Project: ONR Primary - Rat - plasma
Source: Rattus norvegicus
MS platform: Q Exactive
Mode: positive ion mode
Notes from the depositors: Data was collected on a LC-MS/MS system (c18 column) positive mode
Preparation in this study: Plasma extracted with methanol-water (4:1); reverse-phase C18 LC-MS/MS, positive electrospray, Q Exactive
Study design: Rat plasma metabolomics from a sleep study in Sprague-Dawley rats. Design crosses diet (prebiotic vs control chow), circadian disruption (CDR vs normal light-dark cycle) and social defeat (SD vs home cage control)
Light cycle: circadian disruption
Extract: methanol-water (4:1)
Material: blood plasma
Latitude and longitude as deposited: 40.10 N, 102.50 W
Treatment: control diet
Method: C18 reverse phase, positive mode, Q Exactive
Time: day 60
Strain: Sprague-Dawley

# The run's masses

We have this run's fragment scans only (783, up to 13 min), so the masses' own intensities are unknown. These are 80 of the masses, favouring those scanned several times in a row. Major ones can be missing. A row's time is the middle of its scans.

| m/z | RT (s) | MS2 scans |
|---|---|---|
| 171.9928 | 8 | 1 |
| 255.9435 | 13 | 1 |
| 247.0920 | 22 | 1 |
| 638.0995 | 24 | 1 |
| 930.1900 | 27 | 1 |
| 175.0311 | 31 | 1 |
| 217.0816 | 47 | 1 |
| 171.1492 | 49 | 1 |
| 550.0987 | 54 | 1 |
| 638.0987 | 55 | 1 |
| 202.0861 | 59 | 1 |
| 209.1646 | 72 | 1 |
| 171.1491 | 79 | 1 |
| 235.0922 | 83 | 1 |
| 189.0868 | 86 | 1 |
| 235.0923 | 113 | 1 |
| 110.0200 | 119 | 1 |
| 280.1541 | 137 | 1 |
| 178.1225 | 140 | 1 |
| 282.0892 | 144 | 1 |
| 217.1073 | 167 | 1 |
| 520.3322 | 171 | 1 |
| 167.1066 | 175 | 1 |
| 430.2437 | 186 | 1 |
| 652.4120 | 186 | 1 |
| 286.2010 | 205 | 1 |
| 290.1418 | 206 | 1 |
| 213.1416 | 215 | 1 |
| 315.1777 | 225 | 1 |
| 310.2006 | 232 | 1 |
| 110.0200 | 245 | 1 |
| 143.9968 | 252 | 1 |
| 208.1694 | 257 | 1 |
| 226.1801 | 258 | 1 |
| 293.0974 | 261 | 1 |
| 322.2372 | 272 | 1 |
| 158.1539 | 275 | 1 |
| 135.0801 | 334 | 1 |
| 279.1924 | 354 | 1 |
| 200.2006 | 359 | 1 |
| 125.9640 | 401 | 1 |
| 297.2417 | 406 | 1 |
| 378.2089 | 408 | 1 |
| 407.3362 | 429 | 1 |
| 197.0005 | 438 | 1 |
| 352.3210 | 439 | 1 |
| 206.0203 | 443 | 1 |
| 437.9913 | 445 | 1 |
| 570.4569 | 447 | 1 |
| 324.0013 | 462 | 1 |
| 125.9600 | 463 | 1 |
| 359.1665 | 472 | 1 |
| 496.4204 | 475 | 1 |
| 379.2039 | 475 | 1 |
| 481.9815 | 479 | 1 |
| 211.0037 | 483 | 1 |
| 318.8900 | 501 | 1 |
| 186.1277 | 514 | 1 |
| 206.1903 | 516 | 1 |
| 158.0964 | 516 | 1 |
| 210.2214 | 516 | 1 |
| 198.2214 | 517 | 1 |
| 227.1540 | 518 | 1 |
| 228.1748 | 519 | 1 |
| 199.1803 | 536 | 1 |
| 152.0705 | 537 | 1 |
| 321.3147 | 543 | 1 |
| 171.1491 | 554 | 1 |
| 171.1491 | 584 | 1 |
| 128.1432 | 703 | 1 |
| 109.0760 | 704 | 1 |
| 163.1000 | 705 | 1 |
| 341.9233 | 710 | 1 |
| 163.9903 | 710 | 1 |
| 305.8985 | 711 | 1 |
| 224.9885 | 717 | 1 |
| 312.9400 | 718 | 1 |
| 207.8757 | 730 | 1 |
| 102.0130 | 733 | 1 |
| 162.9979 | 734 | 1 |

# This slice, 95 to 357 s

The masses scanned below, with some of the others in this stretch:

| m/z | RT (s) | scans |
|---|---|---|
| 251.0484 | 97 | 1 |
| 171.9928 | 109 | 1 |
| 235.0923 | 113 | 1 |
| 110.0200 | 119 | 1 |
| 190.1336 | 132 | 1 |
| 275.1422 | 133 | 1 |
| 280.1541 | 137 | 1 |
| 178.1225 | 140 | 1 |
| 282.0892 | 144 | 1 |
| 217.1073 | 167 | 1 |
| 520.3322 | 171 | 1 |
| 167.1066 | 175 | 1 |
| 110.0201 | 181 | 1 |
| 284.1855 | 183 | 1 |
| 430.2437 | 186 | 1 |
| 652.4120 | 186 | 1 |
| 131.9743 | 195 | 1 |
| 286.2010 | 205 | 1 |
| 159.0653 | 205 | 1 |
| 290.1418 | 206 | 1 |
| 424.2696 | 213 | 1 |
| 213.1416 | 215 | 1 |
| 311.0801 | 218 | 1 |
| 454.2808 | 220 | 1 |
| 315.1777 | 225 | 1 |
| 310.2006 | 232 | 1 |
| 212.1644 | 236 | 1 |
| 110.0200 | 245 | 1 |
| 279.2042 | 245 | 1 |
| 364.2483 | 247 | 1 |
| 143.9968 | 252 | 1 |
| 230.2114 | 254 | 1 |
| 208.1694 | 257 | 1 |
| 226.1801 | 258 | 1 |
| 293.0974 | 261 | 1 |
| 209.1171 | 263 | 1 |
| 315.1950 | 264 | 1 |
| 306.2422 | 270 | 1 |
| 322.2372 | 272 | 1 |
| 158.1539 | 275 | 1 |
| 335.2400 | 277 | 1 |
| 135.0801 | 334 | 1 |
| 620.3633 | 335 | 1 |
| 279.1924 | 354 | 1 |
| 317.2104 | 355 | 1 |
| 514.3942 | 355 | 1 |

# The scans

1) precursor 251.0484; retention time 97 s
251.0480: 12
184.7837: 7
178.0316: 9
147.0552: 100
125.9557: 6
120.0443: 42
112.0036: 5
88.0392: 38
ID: C11H11N2O3S+; most likely C11H10N2O3S as [M+H]+. No structure assigned.
Peak assignments:
- 88.0392 C3H6NO2+
- 112.0036 C4H2NO3+
- 120.0443 C7H6NO+
- 147.0552 C8H7N2O+
- 178.0316 C9H8NOS+ (C2H3NO2 lost)
- 251.0480 C11H11N2O3S+ precursor
Ranked candidates for C11H10N2O3S [M+H]+:
- O=C(O)C1CSC2(N1)C(=O)Nc1ccccc12 (0.26)
- O=C(O)C1CSC2Nc3ccccc3C(=O)N21 (in silico) (0.09)
- something else (0.65)

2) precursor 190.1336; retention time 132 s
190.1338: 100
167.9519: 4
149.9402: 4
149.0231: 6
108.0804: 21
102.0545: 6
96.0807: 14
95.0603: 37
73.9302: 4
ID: C11H16N3+; most likely C11H15N3 as [M+H]+. No structure assigned.
Peak assignments:
- 95.0603 C5H7N2+ (C6H9N lost)
- 96.0807 C6H10N+ (C5H6N2 lost)
- 108.0804 C7H10N+ (C4H6N2 lost)
- 190.1338 C11H16N3+ precursor
Ranked candidates for C11H15N3 [M+H]+:
- 5-[2-(2,5-dimethylpyrrol-1-yl)ethyl]-1H-imidazole, Cc1ccc(C)n1CCc1cnc[nH]1 (0.41)
- something else (0.59)

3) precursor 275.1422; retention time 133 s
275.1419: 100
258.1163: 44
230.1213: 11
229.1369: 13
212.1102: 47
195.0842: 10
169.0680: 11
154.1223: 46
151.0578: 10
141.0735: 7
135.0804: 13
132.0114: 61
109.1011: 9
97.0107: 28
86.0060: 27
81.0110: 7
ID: C12H23N2O3S+; most likely C12H22N2O3S as [M+H]+. No structure assigned. Class: Carboxylic acids and derivatives.
Peak assignments:
- 86.0060 C3H4NS+
- 97.0107 C5H5S+
- 109.1011 C8H13+
- 132.0114 C4H6NO2S+
- 135.0804 C9H11O+
- 141.0735 C8H13S+
- 151.0578 C9H11S+
- 154.1223 C9H16NO+
- 169.0680 C9H13OS+
- 195.0842 C11H15OS+
- 212.1102 C11H18NOS+ (CH5NO2 lost)
- 229.1369 C11H21N2OS+ (CH2O2 lost)
- 230.1213 C11H20NO2S+ (CH3NO lost)
- 258.1163 C12H20NO3S+ (NH3 lost)
- 275.1419 C12H23N2O3S+ precursor
Ranked candidates for C12H22N2O3S [M+H]+:
- NC(=O)CCCCCCCC1NC(C(=O)O)CS1 (in silico) (0.13)
- something else (0.87)

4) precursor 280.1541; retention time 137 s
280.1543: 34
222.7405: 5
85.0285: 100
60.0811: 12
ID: The ion is C15H22NO4+.
Peak assignments:
- 60.0811 C3H10N+
- 85.0285 C4H5O2+
- 280.1543 C15H22NO4+ precursor

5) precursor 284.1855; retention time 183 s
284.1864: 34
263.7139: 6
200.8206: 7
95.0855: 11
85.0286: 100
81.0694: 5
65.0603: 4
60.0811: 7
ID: The ion is C15H26NO4+. Class: Fatty Acyls.
Peak assignments:
- 60.0811 C3H10N+
- 81.0694 C6H9+
- 85.0286 C4H5O2+
- 95.0855 C7H11+
- 284.1864 C15H26NO4+ precursor

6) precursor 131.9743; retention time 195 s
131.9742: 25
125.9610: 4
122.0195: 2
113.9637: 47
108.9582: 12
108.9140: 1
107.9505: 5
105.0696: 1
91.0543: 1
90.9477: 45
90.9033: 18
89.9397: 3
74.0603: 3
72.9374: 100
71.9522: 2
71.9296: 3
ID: Likely inorganic or metal-containing ion.

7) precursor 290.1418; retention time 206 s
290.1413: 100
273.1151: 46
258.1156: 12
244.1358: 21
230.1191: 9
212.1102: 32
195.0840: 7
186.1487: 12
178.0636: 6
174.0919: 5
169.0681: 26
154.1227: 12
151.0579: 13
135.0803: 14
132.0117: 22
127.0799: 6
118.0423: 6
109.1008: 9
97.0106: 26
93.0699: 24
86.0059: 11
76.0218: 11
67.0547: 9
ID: C13H24NO4S+; most likely C13H23NO4S as [M+H]+. No structure assigned. Class: Carboxylic acids and derivatives.
Peak assignments:
- 67.0547 C5H7+
- 76.0218 C2H6NS+
- 86.0059 C3H4NS+
- 93.0699 C7H9+
- 97.0106 C5H5S+
- 109.1008 C8H13+
- 132.0117 C4H6NO2S+
- 135.0803 C9H11O+
- 151.0579 C9H11S+
- 154.1227 C9H16NO+
- 169.0681 C9H13OS+
- 174.0919 C11H12NO+
- 186.1487 C10H20NO2+
- 195.0840 C11H15OS+
- 212.1102 C11H18NOS+ (C2H6O3 lost)
- 244.1358 C12H22NO2S+ (CH2O2 lost)
- 258.1156 C12H20NO3S+ (CH4O lost)
- 273.1151 C13H21O4S+ (NH3 lost)
- 290.1413 C13H24NO4S+ precursor
Ranked candidates for C13H23NO4S [M+H]+:
- COC(=O)CCCCCCCC1NC(C(=O)O)CS1 (in silico) (0.21)
- something else (0.79)

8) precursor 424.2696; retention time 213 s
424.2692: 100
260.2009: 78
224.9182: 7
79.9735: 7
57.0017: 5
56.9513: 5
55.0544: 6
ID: Best ion formula, uncertain: C23H38NO6+. This scan alone may not settle the call.
Peak assignments:
- 55.0544 C4H7+
- 260.2009 C17H26NO+
- 424.2692 C23H38NO6+ precursor

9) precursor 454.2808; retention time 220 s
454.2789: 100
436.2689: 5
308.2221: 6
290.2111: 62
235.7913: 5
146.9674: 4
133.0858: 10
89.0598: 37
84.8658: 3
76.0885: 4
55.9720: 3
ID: The ion is C24H40NO7+.
Peak assignments:
- 290.2111 C18H28NO2+
- 308.2221 C18H30NO3+
- 436.2689 C24H38NO6+ (H2O lost)
- 454.2789 C24H40NO7+ precursor

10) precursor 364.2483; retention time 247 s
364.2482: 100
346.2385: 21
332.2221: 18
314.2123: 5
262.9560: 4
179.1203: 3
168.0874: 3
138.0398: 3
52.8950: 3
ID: C21H34NO4+; most likely C21H33NO4 as [M+H]+. No structure assigned. Class: Prenol lipids.
Peak assignments:
- 314.2123 C20H28NO2+
- 332.2221 C20H30NO3+ (CH4O lost)
- 346.2385 C21H32NO3+ (H2O lost)
- 364.2482 C21H34NO4+ precursor
Ranked candidates for C21H33NO4 [M+H]+:
- CCN1CC2CCC(OC)C34C2CC(C13)C1(O)CC(O)C2CC4C1C2O (in silico) (0.06)
- COC1CC2(O)C3CC4C5(C)CCC(O)C4(C4CC1C(O)C42)C3N(C)C5 (in silico) (0.05)
- something else (0.89)

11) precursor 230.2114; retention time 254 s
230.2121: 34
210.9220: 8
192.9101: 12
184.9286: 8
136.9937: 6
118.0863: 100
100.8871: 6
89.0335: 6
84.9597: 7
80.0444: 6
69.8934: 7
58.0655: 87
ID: C13H28NO2+; most likely C13H27NO2 as [M+H]+. No structure assigned. Class: Carboxylic acids and derivatives.
Peak assignments:
- 58.0655 C3H8N+
- 118.0863 C5H12NO2+
- 230.2121 C13H28NO2+ precursor

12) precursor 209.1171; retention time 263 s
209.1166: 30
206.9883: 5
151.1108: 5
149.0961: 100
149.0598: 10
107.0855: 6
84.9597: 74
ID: The ion is C12H17O3+.
Peak assignments:
- 107.0855 C8H11+
- 149.0598 C9H9O2+ (C3H8O lost)
- 149.0961 C10H13O+ (C2H4O2 lost)
- 151.1108 C10H15O+ (C2H2O2 lost)
- 209.1166 C12H17O3+ precursor

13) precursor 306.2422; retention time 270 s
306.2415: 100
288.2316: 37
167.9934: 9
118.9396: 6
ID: The ion is C19H32NO2+.
Peak assignments:
- 288.2316 C19H30NO+ (H2O lost)
- 306.2415 C19H32NO2+ precursor

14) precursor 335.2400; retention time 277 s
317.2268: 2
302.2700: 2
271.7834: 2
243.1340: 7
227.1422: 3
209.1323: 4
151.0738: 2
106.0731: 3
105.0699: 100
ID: Formula candidates: C21H35OS+ 0.41.

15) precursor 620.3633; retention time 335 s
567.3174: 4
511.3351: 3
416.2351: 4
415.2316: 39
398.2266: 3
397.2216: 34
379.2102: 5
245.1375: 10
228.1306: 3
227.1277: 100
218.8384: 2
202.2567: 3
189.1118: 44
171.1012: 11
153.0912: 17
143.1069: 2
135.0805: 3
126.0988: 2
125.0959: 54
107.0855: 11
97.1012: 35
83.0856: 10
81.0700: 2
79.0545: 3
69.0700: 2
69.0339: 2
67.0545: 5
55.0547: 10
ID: Best ion formula, uncertain: C30H54NO12+.
Peak assignments:
- 55.0547 C4H7+
- 67.0545 C5H7+
- 83.0856 C6H11+
- 97.1012 C7H13+
- 107.0855 C8H11+
- 125.0959 C8H13O+
- 153.0912 C9H13O2+
- 171.1012 C9H15O3+
- 189.1118 C9H17O4+
- 227.1277 C12H19O4+
- 245.1375 C12H21O5+
- 397.2216 C21H33O7+
- 415.2316 C21H35O8+

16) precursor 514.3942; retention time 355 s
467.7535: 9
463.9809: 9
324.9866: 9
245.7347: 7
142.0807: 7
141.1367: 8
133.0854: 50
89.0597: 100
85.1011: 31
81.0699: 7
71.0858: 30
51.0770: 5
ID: C25H56NO9+; most likely C25H52O9 as [M+NH4]+. No structure assigned. Class: Organooxygen compounds.
Peak assignments:
- 71.0858 C5H11+
- 81.0699 C6H9+
- 85.1011 C6H13+
- 89.0597 C4H9O2+
- 133.0854 C6H13O3+
Ranked candidates for C25H52O9 [M+NH4]+:
- CCCCCCCCCOCCOCCOCCOCCOCCOCCOCCOCCO (0.46)
- CC(C)CCCCCCOCCOCCOCCOCCOCCOCCOCCOCCO (in silico) (0.03)
- something else (0.51)

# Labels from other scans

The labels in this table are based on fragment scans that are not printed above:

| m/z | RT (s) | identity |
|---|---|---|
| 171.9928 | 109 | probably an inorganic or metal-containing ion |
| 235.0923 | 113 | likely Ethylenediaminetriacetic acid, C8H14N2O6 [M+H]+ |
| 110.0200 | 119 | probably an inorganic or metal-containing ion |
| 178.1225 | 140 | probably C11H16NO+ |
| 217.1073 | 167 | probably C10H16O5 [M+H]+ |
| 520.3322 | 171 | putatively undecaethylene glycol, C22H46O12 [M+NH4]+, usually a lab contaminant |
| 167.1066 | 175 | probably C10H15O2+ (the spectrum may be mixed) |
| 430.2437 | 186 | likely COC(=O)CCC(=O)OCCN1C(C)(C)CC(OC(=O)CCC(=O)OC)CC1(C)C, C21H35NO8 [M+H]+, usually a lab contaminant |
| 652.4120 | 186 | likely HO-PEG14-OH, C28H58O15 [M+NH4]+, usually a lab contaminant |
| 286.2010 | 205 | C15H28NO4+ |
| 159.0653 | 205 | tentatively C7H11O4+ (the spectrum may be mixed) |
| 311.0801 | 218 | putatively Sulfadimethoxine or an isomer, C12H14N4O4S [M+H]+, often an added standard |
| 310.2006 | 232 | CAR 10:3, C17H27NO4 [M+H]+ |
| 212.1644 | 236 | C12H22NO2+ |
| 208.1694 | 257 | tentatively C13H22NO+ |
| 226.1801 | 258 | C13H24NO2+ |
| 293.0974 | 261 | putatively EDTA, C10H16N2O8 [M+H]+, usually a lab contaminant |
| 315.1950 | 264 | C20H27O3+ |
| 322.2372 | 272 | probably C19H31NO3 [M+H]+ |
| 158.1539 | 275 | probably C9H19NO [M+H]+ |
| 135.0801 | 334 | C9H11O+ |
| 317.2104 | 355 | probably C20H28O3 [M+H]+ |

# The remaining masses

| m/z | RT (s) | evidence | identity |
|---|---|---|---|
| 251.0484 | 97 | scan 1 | probably C11H10N2O3S [M+H]+ |
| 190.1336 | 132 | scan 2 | probably C11H15N3 [M+H]+ |
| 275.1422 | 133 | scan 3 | probably C12H22N2O3S [M+H]+ |
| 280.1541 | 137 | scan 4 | C15H22NO4+ |
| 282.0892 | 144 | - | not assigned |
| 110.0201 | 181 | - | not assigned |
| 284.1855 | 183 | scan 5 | C15H26NO4+ |
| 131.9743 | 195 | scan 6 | probably an inorganic or metal-containing ion |
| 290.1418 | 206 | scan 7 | probably C13H23NO4S [M+H]+ |
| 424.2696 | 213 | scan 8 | tentatively C23H38NO6+ |
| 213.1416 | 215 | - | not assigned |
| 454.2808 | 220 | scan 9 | C24H40NO7+ |
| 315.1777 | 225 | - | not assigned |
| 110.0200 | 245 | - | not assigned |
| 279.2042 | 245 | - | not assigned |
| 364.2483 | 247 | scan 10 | probably C21H33NO4 [M+H]+ |
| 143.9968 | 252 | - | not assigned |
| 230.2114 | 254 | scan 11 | probably C13H27NO2 [M+H]+ |
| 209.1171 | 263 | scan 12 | C12H17O3+ |
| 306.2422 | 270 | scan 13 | C19H32NO2+ |
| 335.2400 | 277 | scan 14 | not assigned |
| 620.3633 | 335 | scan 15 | tentatively C30H54NO12+ |
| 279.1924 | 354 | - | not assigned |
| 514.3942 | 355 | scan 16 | probably C25H52O9 [M+NH4]+ |